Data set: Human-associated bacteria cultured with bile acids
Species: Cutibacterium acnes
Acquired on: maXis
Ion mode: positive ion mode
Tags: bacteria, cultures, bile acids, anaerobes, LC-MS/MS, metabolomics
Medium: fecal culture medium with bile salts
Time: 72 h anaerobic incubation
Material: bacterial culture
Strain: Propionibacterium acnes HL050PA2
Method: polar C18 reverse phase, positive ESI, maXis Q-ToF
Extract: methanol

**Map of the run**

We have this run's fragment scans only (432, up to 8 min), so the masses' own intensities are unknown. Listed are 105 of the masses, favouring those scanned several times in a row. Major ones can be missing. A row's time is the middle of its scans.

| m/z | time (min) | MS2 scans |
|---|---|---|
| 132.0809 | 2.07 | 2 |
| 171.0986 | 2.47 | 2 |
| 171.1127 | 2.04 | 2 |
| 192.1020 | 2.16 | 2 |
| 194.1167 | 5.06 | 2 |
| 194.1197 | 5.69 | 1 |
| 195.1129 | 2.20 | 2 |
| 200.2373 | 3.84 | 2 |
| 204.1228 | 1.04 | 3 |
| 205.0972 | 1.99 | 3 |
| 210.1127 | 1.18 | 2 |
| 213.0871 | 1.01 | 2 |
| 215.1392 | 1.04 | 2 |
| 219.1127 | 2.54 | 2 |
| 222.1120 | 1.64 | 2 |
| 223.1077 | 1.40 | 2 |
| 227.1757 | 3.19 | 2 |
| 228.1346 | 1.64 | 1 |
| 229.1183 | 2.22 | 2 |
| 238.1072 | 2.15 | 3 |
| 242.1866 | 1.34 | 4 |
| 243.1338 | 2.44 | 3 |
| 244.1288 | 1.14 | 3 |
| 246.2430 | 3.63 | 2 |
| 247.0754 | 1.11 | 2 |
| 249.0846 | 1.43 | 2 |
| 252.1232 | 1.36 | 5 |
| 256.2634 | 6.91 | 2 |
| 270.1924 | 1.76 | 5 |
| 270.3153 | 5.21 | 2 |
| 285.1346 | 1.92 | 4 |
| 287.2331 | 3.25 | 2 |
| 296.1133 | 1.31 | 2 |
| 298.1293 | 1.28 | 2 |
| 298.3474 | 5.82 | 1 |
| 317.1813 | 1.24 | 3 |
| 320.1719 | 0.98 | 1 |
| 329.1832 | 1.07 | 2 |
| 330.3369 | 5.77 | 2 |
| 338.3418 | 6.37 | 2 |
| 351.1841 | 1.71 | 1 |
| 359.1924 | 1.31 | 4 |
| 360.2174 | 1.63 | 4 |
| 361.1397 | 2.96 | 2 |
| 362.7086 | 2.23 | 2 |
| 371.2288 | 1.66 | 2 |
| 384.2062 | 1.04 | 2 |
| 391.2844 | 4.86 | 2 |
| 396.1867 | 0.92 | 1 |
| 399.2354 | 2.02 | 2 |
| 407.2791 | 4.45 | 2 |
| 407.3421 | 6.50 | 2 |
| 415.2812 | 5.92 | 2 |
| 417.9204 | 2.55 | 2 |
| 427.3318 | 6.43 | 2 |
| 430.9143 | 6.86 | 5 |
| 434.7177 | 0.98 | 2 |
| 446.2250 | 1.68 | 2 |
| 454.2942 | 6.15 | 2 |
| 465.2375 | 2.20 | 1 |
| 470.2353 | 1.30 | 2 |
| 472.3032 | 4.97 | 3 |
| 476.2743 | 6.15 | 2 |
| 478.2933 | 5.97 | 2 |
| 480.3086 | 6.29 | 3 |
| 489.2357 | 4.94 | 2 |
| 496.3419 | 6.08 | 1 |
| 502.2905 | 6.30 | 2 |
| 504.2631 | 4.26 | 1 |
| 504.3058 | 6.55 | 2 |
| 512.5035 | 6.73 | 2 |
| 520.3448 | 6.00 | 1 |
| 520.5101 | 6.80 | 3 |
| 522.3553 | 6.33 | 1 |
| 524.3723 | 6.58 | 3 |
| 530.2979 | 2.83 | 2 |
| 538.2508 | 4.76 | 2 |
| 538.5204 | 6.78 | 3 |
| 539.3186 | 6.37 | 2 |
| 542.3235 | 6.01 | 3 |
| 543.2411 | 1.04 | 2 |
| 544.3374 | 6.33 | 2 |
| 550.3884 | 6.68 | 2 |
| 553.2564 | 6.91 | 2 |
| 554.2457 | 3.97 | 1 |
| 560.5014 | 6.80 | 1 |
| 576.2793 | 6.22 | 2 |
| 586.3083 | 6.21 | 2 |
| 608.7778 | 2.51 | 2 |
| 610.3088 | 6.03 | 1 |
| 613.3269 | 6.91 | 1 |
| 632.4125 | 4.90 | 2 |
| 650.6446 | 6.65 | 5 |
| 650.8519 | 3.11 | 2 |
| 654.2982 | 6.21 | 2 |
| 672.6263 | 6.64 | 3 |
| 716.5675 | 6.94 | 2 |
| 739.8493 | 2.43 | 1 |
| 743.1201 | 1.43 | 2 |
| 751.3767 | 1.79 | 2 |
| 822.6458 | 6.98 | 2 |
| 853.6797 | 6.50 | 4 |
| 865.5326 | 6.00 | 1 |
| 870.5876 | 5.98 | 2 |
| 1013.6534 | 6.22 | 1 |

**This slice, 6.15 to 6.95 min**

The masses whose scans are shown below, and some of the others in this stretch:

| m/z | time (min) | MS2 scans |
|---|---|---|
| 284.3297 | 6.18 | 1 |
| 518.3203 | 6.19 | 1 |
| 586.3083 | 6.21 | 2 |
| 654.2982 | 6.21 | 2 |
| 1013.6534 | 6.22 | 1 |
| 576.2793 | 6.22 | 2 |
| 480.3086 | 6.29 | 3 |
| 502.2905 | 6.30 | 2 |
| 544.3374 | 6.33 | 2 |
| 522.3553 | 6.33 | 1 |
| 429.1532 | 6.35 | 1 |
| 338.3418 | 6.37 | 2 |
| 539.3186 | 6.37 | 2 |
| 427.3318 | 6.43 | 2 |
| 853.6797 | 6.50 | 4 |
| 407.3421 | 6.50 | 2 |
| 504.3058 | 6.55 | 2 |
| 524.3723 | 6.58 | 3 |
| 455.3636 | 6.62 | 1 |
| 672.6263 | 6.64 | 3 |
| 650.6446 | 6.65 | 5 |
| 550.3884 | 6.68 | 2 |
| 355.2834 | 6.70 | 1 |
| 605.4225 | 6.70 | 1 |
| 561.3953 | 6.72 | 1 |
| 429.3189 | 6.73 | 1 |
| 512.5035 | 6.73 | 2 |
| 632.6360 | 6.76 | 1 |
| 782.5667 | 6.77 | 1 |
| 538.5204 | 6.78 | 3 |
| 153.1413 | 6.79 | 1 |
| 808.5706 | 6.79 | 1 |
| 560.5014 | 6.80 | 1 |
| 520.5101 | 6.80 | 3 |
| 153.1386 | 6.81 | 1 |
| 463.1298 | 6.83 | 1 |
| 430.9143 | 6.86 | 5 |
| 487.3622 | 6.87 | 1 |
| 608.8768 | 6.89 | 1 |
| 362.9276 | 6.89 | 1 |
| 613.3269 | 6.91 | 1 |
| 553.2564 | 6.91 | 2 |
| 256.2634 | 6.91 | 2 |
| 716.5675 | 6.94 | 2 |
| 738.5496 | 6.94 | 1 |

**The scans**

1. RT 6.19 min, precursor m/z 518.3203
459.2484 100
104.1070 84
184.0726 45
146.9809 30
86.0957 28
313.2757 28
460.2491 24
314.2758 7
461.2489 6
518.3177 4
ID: Lipid LPC 16:0 (C24H50NO7P, [M+Na]+); chains and positions are not fixed.
Peak formulas, by exact mass: 86.0957 C5H12N+ | 104.1070 C5H14NO+ | 146.9809 C2H5NaO4P+ | 313.2757 C22H35N+• | 459.2484 C21H41NaO7P+ loss of C3H9N | 518.3177 C24H50NNaO7P+ (precursor)

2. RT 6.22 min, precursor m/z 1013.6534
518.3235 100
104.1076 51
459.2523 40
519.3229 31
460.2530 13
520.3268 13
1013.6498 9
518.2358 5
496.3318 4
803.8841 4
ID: Comes out with scan 1, and the two masses fit one molecule, C24H50NO7P, as [M+Na]+ there and [2M+Na]+ here. The ion is then C48H100N2NaO14P2+.
Peak formulas, by exact mass: 104.1076 C5H14NO+ | 1013.6498 C48H100N2NaO14P2+ (precursor)

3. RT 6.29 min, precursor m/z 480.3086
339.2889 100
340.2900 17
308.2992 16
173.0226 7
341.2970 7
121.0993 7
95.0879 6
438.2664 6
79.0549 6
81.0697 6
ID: lysophosphatidylethanolamine; LPE 18:1; C23H46NO7P; [M+H]+.
Peak formulas, by exact mass: 79.0549 C6H7+ | 81.0697 C6H9+ | 339.2889 C21H39O3+ loss of C2H8NO4P

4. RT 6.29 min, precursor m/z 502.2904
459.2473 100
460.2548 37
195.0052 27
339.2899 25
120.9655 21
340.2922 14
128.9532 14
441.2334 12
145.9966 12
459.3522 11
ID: Comes out with scan 3, and together they fit one molecule, C23H46NO7P, as [M+H]+ there and [M+Na]+ here. So this ion is probably C23H46NNaO7P+.
Peak formulas, by exact mass: 339.2899 C21H39O3+ loss of C2H7NNaO4P | 459.2473 C21H41NaO7P+ loss of C2H5N

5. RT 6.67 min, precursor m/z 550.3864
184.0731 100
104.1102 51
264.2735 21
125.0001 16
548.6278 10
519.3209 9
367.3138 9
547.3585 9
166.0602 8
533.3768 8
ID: Probably LPC 20:1, C28H56NO7P, as [M+H]+.
Peak formulas, by exact mass: 125.0001 C2H6O4P+ | 184.0731 C5H15NO4P+

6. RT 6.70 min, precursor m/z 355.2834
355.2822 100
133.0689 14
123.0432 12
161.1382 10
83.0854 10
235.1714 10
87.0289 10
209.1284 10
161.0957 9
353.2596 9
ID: Ion formula probably C21H39O4+. This scan alone may not settle the call.

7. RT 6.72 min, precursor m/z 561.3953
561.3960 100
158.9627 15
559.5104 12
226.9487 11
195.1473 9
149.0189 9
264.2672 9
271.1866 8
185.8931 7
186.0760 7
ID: Ion formula probably C28H58NaO9+. This scan alone may not settle the call.

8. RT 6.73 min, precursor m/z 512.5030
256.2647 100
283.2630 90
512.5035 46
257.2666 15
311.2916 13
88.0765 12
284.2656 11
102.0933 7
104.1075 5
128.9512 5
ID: The ion is C32H66NO3+. This scan alone may not settle the call.

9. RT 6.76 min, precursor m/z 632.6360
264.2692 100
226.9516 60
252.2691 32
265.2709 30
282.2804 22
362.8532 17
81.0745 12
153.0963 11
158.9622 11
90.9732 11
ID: ceramide; Cer 18:1;O2/24:0; C42H83NO3; [M+H-H2O]+. Double-bond positions are not determined.
Peak formulas, by exact mass: 252.2691 C17H34N+ | 264.2692 C18H34N+

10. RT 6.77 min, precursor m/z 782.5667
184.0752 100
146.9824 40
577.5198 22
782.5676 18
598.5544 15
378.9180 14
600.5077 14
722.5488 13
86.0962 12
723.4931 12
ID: Ion formula probably C42H82NNaO8P+. Likely class: Glycerophospholipids.
Peak formulas, by exact mass: 86.0962 C5H12N+ | 146.9824 C2H5NaO4P+ | 184.0752 C12H10NO+ | 577.5198 C37H69O4+ | 600.5077 C33H72NNaO4P+ loss of C9H10O4 | 722.5488 C42H77NO6P+ | 723.4931 C39H73NaO8P+ loss of C3H9N | 782.5676 C42H82NNaO8P+ (precursor)

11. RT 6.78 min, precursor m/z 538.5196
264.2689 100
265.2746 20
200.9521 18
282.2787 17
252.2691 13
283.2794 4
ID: [M+H]+ of Cer 18:1;O2/16:0, C34H67NO3 (rule-based lipid annotation). Double-bond positions are not determined.
Peak formulas, by exact mass: 252.2691 C17H34N+ | 264.2689 C18H34N+ | 282.2787 C18H36NO+

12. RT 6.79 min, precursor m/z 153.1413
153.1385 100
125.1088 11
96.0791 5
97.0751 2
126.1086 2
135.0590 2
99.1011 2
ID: Ion formula probably C9H17N2+.

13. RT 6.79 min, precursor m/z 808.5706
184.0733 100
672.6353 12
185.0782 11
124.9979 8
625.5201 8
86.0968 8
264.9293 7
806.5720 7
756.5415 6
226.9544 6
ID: C42H83NO11P+; most likely C42H82NO11P as [M+H]+. No structure assigned. Likely class: Glycerophospholipids.
Peak formulas, by exact mass: 86.0968 C5H12N+ | 184.0733 C5H15NO4P+ | 625.5201 C41H69O4+
Structure candidates for C42H82NO11P [M+H]+, most likely first: CCCCCCCCCCCCCCCC(=O)OCC(COP(=O)([O-])OCC[N+](C)(C)C)OC(=O)CCCCCCCC1OOC(CCCCCCCC)O1, p=0.44 | not listed, p=0.56

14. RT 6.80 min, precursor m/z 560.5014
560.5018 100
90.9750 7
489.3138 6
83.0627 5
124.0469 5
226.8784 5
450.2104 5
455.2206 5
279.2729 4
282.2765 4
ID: Elutes with scan 11, and together they fit one molecule, C34H67NO3, as [M+H]+ there and [M+Na]+ here. The ion is then C34H67NNaO3+.

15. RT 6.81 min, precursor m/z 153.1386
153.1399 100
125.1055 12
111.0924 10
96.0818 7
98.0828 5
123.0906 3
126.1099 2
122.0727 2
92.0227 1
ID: The ion is C9H17N2+. This scan alone may not settle the call.

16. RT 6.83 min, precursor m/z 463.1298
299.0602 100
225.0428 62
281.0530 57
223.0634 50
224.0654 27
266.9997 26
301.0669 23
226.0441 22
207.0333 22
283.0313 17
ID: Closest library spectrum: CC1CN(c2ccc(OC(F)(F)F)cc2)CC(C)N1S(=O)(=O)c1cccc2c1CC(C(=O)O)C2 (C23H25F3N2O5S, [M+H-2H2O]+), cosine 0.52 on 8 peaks; too weak to name it.

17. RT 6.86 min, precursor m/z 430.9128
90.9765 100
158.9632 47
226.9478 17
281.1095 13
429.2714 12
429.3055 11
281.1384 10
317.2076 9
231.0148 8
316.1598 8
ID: Likely salt cluster ion. This scan alone may not settle the call.

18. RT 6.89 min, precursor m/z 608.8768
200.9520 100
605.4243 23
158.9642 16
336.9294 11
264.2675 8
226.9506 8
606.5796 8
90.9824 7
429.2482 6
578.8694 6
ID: Likely inorganic or metal-containing ion. This scan alone may not settle the call.

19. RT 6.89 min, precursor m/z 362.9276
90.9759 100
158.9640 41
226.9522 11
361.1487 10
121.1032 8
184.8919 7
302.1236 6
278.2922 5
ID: Likely salt cluster ion.

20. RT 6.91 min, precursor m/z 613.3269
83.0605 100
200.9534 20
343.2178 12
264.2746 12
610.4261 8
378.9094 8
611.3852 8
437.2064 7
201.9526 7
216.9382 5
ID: Ion formula probably C34H37N12+. This scan alone may not settle the call.
Peak formulas, by exact mass: 83.0605 C4H7N2+ | 343.2178 C24H27N2+

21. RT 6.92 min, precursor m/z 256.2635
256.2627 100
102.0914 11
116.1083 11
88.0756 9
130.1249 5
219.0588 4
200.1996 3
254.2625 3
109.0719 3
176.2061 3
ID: C16H34NO+; most likely C16H33NO as [M+H]+. No structure assigned.

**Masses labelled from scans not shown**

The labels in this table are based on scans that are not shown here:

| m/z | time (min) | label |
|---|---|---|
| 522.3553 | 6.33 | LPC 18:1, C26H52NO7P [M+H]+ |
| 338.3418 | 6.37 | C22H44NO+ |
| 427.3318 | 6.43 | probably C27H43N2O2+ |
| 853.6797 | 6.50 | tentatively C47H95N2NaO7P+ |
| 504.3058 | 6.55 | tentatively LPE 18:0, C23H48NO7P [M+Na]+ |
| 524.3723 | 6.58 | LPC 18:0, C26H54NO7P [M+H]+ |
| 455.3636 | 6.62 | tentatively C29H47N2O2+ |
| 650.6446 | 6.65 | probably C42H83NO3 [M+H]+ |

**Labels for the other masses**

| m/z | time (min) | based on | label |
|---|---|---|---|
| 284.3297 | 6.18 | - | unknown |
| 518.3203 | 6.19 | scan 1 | LPC 16:0, C24H50NO7P [M+Na]+ |
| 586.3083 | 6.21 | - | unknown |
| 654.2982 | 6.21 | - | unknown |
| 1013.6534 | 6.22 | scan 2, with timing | probably [2M+Na]+ of the molecule that gives 518.3203 (LPC 16:0) |
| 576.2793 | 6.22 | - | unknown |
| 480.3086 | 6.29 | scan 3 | LPE 18:1, C23H46NO7P [M+H]+ |
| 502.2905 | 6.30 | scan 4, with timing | probably [M+Na]+ of the molecule that gives 480.3086 (LPE 18:1) |
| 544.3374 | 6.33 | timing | probably [M+Na]+ of the molecule that gives 522.3553 (LPC 18:1) |
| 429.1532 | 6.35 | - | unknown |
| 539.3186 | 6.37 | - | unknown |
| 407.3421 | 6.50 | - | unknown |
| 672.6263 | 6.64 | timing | probably [M+Na]+ of the molecule that gives 650.6446 (C42H83NO3) |
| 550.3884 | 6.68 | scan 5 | likely LPC 20:1, C28H56NO7P [M+H]+ |
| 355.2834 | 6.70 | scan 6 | tentatively C21H39O4+ |
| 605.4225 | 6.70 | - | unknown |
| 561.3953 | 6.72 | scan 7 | tentatively C28H58NaO9+ |
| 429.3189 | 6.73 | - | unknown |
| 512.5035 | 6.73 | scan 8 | probably C32H66NO3+ |
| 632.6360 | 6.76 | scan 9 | Cer 18:1;O2/24:0, C42H83NO3 [M+H-H2O]+ |
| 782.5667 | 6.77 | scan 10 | tentatively C42H82NNaO8P+ |
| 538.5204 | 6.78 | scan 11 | Cer 18:1;O2/16:0, C34H67NO3 [M+H]+ |
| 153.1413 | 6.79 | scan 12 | tentatively C9H17N2+ |
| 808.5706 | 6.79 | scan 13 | probably C42H82NO11P [M+H]+ |
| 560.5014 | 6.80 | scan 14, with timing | probably [M+Na]+ of the molecule that gives 538.5204 (Cer 18:1;O2/16:0) |
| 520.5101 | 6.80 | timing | probably [M+H-H2O]+ of the molecule that gives 538.5204 (Cer 18:1;O2/16:0) |
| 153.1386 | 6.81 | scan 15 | probably C9H17N2+ |
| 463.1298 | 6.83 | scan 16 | unknown |
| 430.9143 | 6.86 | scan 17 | probably a salt cluster ion |
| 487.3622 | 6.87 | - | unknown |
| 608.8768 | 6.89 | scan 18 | probably an inorganic or metal-containing ion |
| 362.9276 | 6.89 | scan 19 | probably a salt cluster ion |
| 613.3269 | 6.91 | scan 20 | tentatively C34H37N12+ |
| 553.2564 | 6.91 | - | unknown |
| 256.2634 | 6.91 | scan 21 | probably C16H33NO [M+H]+ |
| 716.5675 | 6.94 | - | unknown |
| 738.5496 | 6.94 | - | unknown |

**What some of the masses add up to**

- At 6.19 min, 2 masses probably come from one molecule, LPC 16:0 (C24H50NO7P): 518.3203 [M+Na]+ and 1013.6534 [2M+Na]+.
- At 6.29 min, 2 masses probably come from one molecule, LPE 18:1 (C23H46NO7P): 480.3086 [M+H]+ and 502.2905 [M+Na]+.
- At 6.33 min, 2 masses probably come from one molecule, LPC 18:1 (C26H52NO7P): 522.3553 [M+H]+ and 544.3374 [M+Na]+.
- At 6.65 min, 2 masses probably come from one molecule, C42H83NO3: 650.6446 [M+H]+ and 672.6263 [M+Na]+.
- At 6.78 min, 3 masses probably come from one molecule, Cer 18:1;O2/16:0 (C34H67NO3): 538.5204 [M+H]+, 560.5014 [M+Na]+ and 520.5101 [M+H-H2O]+.